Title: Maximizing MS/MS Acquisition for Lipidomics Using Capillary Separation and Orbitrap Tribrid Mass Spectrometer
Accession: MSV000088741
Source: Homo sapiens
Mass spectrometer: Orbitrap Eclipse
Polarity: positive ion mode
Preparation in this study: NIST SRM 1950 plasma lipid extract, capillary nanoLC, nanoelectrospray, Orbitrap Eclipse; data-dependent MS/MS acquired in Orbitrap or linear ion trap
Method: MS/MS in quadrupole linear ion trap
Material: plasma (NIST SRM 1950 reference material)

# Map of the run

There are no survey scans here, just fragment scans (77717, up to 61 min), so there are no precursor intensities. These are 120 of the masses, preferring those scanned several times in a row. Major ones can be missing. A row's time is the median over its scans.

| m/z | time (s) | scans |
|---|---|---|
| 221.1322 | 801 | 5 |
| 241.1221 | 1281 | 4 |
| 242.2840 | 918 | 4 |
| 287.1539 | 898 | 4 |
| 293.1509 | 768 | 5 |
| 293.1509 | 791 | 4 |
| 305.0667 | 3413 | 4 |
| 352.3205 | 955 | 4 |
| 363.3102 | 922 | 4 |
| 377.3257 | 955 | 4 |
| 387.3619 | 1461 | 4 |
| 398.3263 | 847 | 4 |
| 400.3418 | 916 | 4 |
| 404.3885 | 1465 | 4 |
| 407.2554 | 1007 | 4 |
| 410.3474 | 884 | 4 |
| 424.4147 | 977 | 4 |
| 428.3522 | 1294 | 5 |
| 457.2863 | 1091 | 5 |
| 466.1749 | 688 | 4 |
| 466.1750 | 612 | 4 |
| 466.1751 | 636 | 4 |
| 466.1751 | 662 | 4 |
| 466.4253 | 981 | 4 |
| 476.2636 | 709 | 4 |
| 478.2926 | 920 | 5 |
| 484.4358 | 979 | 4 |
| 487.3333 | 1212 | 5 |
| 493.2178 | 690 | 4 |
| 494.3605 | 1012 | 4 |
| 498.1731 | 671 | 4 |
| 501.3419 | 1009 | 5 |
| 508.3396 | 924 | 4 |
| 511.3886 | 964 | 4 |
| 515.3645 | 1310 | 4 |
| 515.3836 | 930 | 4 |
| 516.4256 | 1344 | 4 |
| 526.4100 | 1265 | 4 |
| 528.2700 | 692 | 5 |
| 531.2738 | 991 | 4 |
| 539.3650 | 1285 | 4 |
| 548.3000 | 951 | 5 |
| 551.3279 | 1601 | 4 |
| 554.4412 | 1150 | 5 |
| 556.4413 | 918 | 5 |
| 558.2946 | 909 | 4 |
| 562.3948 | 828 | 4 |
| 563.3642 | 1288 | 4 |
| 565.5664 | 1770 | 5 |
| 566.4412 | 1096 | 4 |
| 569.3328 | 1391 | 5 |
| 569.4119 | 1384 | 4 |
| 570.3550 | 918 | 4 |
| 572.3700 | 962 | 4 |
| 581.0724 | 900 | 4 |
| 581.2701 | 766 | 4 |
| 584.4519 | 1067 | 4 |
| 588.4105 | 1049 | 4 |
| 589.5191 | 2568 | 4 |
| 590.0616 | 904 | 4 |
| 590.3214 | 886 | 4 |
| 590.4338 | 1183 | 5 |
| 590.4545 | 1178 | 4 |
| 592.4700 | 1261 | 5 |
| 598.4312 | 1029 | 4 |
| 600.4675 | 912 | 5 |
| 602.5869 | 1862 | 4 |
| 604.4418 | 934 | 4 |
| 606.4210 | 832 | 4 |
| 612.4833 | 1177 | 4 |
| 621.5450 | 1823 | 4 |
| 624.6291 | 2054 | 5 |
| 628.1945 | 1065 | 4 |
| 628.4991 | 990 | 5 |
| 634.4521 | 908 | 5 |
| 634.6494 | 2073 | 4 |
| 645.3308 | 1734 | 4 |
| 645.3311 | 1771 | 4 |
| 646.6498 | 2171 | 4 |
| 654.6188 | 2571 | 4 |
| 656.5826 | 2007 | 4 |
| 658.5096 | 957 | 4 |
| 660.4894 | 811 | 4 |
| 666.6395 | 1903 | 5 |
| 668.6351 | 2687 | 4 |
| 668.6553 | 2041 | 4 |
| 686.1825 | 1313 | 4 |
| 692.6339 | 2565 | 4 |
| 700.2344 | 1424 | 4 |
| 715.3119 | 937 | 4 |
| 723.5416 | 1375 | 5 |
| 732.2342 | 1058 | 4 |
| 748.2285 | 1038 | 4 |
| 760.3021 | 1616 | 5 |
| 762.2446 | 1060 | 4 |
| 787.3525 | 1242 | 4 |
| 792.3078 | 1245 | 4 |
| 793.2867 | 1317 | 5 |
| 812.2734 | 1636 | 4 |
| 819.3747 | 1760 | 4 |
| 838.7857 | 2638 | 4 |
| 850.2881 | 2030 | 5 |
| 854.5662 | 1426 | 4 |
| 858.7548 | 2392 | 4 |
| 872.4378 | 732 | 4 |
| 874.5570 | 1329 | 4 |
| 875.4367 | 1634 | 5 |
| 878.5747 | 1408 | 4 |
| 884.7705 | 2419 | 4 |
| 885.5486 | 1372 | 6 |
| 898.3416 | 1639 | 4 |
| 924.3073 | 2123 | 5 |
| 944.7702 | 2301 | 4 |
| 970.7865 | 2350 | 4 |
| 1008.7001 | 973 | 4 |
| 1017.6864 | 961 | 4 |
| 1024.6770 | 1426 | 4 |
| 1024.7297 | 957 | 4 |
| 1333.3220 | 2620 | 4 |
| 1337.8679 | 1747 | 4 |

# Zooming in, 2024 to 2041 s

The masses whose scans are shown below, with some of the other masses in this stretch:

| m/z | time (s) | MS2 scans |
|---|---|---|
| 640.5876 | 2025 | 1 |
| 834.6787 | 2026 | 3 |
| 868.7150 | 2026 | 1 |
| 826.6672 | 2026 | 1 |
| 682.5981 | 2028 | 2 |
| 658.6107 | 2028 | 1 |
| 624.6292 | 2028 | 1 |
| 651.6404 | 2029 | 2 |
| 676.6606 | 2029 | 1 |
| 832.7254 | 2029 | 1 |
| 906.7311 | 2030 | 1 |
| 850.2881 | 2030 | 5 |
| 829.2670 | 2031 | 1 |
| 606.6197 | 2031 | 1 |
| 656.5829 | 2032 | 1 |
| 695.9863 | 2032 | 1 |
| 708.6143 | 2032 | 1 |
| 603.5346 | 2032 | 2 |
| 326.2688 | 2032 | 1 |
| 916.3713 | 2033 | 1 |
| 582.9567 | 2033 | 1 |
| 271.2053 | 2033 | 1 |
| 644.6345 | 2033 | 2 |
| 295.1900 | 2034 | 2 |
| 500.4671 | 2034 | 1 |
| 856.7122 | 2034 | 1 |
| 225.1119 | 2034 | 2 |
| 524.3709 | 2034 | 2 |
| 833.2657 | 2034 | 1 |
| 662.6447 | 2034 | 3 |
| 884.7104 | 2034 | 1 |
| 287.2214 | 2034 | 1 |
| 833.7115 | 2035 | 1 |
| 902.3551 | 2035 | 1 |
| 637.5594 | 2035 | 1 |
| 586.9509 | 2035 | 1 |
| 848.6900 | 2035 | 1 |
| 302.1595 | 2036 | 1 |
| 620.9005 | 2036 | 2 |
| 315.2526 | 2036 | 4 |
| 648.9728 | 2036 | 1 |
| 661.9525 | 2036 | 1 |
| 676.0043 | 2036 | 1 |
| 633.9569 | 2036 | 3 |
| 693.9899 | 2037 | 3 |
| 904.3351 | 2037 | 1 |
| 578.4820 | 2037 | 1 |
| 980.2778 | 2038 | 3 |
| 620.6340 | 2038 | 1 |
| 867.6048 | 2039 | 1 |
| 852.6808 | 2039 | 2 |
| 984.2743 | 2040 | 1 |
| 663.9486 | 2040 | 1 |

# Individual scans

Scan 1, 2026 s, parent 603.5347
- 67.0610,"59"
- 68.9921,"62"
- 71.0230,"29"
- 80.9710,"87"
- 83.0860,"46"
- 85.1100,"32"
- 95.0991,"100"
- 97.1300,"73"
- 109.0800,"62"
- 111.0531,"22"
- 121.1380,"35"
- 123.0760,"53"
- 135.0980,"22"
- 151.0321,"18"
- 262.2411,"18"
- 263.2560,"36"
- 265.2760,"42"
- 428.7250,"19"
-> Best ion formula, uncertain: C39H71O4+.

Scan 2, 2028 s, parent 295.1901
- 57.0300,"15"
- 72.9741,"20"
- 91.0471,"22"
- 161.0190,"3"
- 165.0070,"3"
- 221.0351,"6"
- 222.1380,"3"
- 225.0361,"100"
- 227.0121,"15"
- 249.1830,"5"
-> Reads as siloxane background ion. This scan alone may not settle the call. Estimated probability 0.93.

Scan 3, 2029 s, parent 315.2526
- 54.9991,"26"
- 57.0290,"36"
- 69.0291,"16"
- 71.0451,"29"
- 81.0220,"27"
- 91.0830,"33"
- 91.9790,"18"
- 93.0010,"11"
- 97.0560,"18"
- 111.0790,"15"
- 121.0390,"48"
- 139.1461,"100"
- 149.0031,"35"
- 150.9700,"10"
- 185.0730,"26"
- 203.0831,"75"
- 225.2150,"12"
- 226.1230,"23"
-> Composition C18H35O4+; not identified further. This scan alone may not settle the call. Some main peaks are unassigned, so the spectrum may be mixed.

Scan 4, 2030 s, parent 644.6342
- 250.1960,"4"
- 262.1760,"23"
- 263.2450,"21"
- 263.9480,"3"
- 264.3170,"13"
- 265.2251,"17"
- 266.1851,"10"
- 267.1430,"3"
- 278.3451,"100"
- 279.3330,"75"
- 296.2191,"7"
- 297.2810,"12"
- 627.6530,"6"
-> Composition C43H82NO2+; not identified further. This scan alone may not settle the call. Some main peaks are unassigned, so the spectrum may be mixed.

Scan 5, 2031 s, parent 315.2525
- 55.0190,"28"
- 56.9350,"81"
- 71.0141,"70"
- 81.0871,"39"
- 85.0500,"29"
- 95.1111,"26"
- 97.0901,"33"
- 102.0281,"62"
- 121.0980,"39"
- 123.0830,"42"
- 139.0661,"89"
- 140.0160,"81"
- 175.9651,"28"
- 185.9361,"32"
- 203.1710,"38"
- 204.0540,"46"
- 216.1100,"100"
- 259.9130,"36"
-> Composition C18H35O4+; not identified further. This scan alone may not settle the call. Some main peaks are unassigned, so the spectrum may be mixed.

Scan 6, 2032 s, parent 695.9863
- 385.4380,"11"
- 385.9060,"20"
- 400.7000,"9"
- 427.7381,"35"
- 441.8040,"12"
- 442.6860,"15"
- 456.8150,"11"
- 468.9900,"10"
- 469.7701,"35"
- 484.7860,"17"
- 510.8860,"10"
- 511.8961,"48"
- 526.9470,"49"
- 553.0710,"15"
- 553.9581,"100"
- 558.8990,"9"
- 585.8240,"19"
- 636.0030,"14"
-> Reads as inorganic or metal-containing ion. Estimated probability 0.65.

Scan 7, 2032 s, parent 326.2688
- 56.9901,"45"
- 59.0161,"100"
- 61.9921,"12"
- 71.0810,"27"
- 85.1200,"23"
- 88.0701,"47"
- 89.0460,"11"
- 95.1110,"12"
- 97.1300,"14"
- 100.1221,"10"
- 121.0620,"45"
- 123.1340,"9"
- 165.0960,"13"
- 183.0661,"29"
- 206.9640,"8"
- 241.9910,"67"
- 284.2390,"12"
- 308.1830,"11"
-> Best ion formula, uncertain: C19H36NO3+. Some main peaks are unassigned, so the spectrum may be mixed.

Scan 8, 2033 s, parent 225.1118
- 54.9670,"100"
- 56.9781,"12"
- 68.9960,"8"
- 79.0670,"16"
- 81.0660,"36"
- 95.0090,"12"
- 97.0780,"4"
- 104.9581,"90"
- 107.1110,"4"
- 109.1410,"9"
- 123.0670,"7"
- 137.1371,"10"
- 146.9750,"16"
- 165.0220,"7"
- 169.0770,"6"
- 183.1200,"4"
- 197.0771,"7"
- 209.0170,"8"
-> Composition C12H17O4+; not identified further. This scan alone may not settle the call.

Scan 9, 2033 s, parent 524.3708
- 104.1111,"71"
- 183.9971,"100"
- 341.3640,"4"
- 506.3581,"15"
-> Composition C26H55NO7P+; not identified further. Some main peaks are unassigned, so the spectrum may be mixed.

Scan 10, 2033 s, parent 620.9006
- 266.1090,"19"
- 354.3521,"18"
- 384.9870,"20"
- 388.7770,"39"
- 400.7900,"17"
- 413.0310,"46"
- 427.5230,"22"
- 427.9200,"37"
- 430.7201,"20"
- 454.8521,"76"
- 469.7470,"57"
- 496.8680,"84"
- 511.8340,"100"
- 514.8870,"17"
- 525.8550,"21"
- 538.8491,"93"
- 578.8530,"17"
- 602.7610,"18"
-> Reads as inorganic or metal-containing ion. Estimated probability 0.65.

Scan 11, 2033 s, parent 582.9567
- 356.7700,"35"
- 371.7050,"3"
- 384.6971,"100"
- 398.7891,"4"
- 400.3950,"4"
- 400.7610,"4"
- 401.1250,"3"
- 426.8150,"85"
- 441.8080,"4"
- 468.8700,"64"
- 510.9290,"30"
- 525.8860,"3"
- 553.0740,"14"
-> Reads as inorganic or metal-containing ion. Estimated probability 0.65.

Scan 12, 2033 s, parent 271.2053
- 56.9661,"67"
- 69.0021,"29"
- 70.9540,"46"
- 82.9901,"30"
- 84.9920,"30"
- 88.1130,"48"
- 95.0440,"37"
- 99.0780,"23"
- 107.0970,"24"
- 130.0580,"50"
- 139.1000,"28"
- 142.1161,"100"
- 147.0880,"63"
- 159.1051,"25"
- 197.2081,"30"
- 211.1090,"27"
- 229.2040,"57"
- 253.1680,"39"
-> Formula: undetermined. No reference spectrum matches.

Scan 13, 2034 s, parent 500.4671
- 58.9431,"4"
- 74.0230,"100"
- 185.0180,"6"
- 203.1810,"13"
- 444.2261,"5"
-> Best ion formula, uncertain: C30H62NO4+. Estimated probability 0.57.
Annotated peaks: 74.0230: C2H4NO2+

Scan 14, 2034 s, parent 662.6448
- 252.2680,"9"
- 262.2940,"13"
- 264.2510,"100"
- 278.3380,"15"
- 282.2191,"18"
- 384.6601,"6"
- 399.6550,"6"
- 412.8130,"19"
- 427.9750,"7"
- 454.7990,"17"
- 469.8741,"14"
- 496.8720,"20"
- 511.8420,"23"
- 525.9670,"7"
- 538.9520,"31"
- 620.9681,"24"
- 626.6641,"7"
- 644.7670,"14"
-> Composition C43H84NO3+; not identified further. This scan alone may not settle the call. Some main peaks are unassigned, so the spectrum may be mixed.

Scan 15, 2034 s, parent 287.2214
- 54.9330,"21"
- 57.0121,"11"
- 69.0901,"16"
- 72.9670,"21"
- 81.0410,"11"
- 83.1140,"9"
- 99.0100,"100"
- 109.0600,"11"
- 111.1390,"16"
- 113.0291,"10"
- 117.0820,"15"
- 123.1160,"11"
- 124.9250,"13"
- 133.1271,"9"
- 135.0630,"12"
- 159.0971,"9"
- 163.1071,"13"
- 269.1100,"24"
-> Formula: undetermined. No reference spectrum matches.

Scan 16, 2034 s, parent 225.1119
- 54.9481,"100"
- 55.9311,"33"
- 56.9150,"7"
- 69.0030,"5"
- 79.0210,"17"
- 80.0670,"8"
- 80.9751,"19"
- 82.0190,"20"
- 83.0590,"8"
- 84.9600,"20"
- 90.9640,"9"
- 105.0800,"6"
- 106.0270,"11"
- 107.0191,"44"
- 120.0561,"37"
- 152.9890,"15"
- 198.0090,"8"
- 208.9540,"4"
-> Composition C12H17O4+; not identified further. This scan alone may not settle the call. Some main peaks are unassigned, so the spectrum may be mixed.

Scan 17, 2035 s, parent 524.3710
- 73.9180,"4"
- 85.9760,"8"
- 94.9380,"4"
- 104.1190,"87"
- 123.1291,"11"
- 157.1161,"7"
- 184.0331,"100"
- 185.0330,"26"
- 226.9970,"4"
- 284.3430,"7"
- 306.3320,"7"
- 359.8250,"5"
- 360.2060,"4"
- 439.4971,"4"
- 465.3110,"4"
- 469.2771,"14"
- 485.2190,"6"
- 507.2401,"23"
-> Composition C26H55NO7P+; not identified further. This scan alone may not settle the call. Some main peaks are unassigned, so the spectrum may be mixed.

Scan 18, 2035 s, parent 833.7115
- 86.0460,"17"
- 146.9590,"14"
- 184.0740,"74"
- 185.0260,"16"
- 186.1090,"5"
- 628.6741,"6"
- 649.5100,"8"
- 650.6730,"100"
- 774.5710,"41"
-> A weak lead: PC O-39:1, C47H94NO7P, [M+NH4]+.

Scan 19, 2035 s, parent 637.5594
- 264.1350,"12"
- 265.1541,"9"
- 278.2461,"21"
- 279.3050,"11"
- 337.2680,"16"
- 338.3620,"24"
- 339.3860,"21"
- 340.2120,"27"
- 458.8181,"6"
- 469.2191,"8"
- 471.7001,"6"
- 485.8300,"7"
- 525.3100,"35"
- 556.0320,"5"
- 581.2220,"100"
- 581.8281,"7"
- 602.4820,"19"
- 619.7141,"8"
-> Best ion formula, uncertain: C39H74NO5+. What was isolated is the M+1 isotope of that ion.

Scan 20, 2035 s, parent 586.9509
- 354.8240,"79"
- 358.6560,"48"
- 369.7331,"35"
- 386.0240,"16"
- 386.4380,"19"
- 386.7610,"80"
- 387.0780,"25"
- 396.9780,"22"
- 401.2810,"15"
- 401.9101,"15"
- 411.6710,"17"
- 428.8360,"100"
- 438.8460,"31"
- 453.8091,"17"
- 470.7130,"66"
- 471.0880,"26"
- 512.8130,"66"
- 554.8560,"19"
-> Reads as inorganic or metal-containing ion. Estimated probability 0.65.

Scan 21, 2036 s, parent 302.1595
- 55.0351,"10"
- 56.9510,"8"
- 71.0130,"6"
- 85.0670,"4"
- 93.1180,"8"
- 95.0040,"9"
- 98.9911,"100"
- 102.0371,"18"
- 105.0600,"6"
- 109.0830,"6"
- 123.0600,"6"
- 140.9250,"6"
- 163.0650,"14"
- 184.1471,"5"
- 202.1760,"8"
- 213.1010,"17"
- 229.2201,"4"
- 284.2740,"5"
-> Composition C14H24NO6+; not identified further. This scan alone may not settle the call. Some main peaks are unassigned, so the spectrum may be mixed.

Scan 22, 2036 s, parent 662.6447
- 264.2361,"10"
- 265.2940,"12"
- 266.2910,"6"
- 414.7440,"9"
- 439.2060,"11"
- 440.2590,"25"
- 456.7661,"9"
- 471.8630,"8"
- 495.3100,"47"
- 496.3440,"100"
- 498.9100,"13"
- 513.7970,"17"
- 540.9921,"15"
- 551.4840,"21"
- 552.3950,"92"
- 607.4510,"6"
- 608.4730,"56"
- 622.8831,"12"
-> Composition C43H84NO3+; not identified further. This scan alone may not settle the call. Some main peaks are unassigned, so the spectrum may be mixed.

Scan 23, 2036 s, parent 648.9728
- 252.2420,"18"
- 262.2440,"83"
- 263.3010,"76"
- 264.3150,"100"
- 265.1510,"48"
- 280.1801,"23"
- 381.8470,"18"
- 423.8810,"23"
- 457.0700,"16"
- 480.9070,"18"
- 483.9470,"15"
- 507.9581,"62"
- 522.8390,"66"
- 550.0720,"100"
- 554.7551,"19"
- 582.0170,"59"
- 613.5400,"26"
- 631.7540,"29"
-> Formula: undetermined. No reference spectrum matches.

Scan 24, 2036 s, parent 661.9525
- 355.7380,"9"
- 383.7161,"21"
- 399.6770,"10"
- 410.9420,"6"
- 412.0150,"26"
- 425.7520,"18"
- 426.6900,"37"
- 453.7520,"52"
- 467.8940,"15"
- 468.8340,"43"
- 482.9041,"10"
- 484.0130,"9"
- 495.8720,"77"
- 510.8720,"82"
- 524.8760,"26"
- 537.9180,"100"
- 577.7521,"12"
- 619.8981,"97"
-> Reads as inorganic or metal-containing ion. Estimated probability 0.65.

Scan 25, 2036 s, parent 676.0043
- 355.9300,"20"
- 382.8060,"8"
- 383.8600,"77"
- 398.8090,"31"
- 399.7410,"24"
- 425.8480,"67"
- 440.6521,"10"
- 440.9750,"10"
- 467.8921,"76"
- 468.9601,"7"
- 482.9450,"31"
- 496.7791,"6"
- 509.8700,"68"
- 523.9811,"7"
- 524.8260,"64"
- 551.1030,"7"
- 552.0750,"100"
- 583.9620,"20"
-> Reads as inorganic or metal-containing ion. Estimated probability 0.65.

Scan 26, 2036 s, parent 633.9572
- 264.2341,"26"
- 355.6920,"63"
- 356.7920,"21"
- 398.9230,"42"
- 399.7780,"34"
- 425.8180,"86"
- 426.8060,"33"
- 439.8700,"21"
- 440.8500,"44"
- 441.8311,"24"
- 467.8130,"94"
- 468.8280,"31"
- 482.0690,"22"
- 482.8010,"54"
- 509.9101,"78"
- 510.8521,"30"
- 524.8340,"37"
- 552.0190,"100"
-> Reads as inorganic or metal-containing ion. Estimated probability 0.65.

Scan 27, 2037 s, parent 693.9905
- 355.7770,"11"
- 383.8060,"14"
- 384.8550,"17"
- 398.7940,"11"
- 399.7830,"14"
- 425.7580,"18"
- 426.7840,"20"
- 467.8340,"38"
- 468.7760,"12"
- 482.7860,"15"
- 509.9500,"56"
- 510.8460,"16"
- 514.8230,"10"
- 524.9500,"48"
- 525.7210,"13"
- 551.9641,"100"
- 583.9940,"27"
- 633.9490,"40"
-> Reads as inorganic or metal-containing ion. Estimated probability 0.65.

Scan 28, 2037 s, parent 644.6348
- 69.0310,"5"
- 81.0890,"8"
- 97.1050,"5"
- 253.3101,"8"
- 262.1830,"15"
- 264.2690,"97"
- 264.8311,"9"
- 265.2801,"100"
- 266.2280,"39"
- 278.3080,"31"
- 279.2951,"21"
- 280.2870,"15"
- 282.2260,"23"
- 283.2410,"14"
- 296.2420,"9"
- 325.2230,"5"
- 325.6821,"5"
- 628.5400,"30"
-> The fragments point to ceramide: Cer 18:1;O2/25:1, C43H83NO3, [M+H-H2O]+.
Annotated peaks: 283.2410: C21H31+

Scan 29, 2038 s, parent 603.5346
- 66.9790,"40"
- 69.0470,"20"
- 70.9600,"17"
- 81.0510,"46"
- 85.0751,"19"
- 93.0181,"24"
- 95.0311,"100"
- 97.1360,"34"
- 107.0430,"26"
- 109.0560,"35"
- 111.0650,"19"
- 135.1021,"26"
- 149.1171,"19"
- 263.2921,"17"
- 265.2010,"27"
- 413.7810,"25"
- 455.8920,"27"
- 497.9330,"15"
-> Best ion formula, uncertain: C39H71O4+.

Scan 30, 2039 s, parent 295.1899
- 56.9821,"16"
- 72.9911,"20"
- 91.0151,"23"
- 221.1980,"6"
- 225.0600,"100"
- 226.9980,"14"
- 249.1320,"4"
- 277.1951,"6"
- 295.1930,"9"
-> Best ion formula, uncertain: C17H27O4+. Another ion of the same compound would help confirm this. Some main peaks are unassigned, so the spectrum may be mixed.

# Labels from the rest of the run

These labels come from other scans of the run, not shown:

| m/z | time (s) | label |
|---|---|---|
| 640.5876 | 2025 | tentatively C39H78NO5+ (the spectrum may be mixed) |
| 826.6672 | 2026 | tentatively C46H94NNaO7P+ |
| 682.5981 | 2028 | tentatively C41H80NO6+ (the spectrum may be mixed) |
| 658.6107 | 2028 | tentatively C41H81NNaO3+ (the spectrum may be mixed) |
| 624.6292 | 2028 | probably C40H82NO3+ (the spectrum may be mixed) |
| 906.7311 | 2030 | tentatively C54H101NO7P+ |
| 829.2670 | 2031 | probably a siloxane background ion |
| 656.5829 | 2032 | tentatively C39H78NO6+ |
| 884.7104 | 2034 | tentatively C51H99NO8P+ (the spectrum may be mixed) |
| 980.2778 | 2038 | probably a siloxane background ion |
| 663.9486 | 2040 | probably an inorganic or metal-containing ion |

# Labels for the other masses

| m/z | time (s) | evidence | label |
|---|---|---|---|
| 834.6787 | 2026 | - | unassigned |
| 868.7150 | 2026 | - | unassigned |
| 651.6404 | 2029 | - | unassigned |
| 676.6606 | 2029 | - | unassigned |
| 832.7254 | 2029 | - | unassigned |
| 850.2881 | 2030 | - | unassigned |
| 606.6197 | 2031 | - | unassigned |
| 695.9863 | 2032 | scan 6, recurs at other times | probably an inorganic or metal-containing ion (perhaps background, or a peak's tail) |
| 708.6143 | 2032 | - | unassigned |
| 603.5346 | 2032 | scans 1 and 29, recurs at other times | tentatively C39H71O4+ (perhaps background, or a peak's tail) |
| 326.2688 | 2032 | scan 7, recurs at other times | tentatively C19H36NO3+ (the spectrum may be mixed) (perhaps background, or a peak's tail) |
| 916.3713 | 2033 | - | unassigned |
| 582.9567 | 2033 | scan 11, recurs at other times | probably an inorganic or metal-containing ion (perhaps background, or a peak's tail) |
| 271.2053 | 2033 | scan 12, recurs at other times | unassigned (perhaps background, or a peak's tail) |
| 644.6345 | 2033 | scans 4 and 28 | Cer 18:1;O2/25:1, C43H83NO3 [M+H-H2O]+ |
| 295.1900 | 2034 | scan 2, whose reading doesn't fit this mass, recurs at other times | unassigned (perhaps background, or a peak's tail) |
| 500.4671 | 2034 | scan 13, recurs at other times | tentatively C30H62NO4+ (perhaps background, or a peak's tail) |
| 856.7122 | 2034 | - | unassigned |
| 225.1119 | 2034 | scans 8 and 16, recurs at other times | probably C12H17O4+ (perhaps background, or a peak's tail) |
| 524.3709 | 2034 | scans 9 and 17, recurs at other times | probably C26H55NO7P+ (the spectrum may be mixed) (perhaps background, or a peak's tail) |
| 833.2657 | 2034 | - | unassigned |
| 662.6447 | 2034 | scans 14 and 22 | probably C43H84NO3+ (the spectrum may be mixed) |
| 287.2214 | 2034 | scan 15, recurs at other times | unassigned (perhaps background, or a peak's tail) |
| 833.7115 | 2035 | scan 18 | tentatively PC O-39:1, C47H94NO7P [M+NH4]+ |
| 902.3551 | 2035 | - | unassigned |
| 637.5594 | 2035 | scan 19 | perhaps an isotope peak of C39H74NO5+ |
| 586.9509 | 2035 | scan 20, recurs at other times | probably an inorganic or metal-containing ion (perhaps background, or a peak's tail) |
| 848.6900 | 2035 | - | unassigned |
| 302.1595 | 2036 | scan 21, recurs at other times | probably C14H24NO6+ (the spectrum may be mixed) (perhaps background, or a peak's tail) |
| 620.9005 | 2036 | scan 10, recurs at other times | probably an inorganic or metal-containing ion (perhaps background, or a peak's tail) |
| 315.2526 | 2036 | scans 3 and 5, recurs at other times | probably C18H35O4+ (the spectrum may be mixed) (perhaps background, or a peak's tail) |
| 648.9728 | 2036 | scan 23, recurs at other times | unassigned (perhaps background, or a peak's tail) |
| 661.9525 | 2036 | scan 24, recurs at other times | probably an inorganic or metal-containing ion (perhaps background, or a peak's tail) |
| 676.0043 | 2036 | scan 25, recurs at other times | probably an inorganic or metal-containing ion (perhaps background, or a peak's tail) |
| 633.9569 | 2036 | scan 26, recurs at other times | probably an inorganic or metal-containing ion (perhaps background, or a peak's tail) |
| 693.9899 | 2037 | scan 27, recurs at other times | probably an inorganic or metal-containing ion (perhaps background, or a peak's tail) |
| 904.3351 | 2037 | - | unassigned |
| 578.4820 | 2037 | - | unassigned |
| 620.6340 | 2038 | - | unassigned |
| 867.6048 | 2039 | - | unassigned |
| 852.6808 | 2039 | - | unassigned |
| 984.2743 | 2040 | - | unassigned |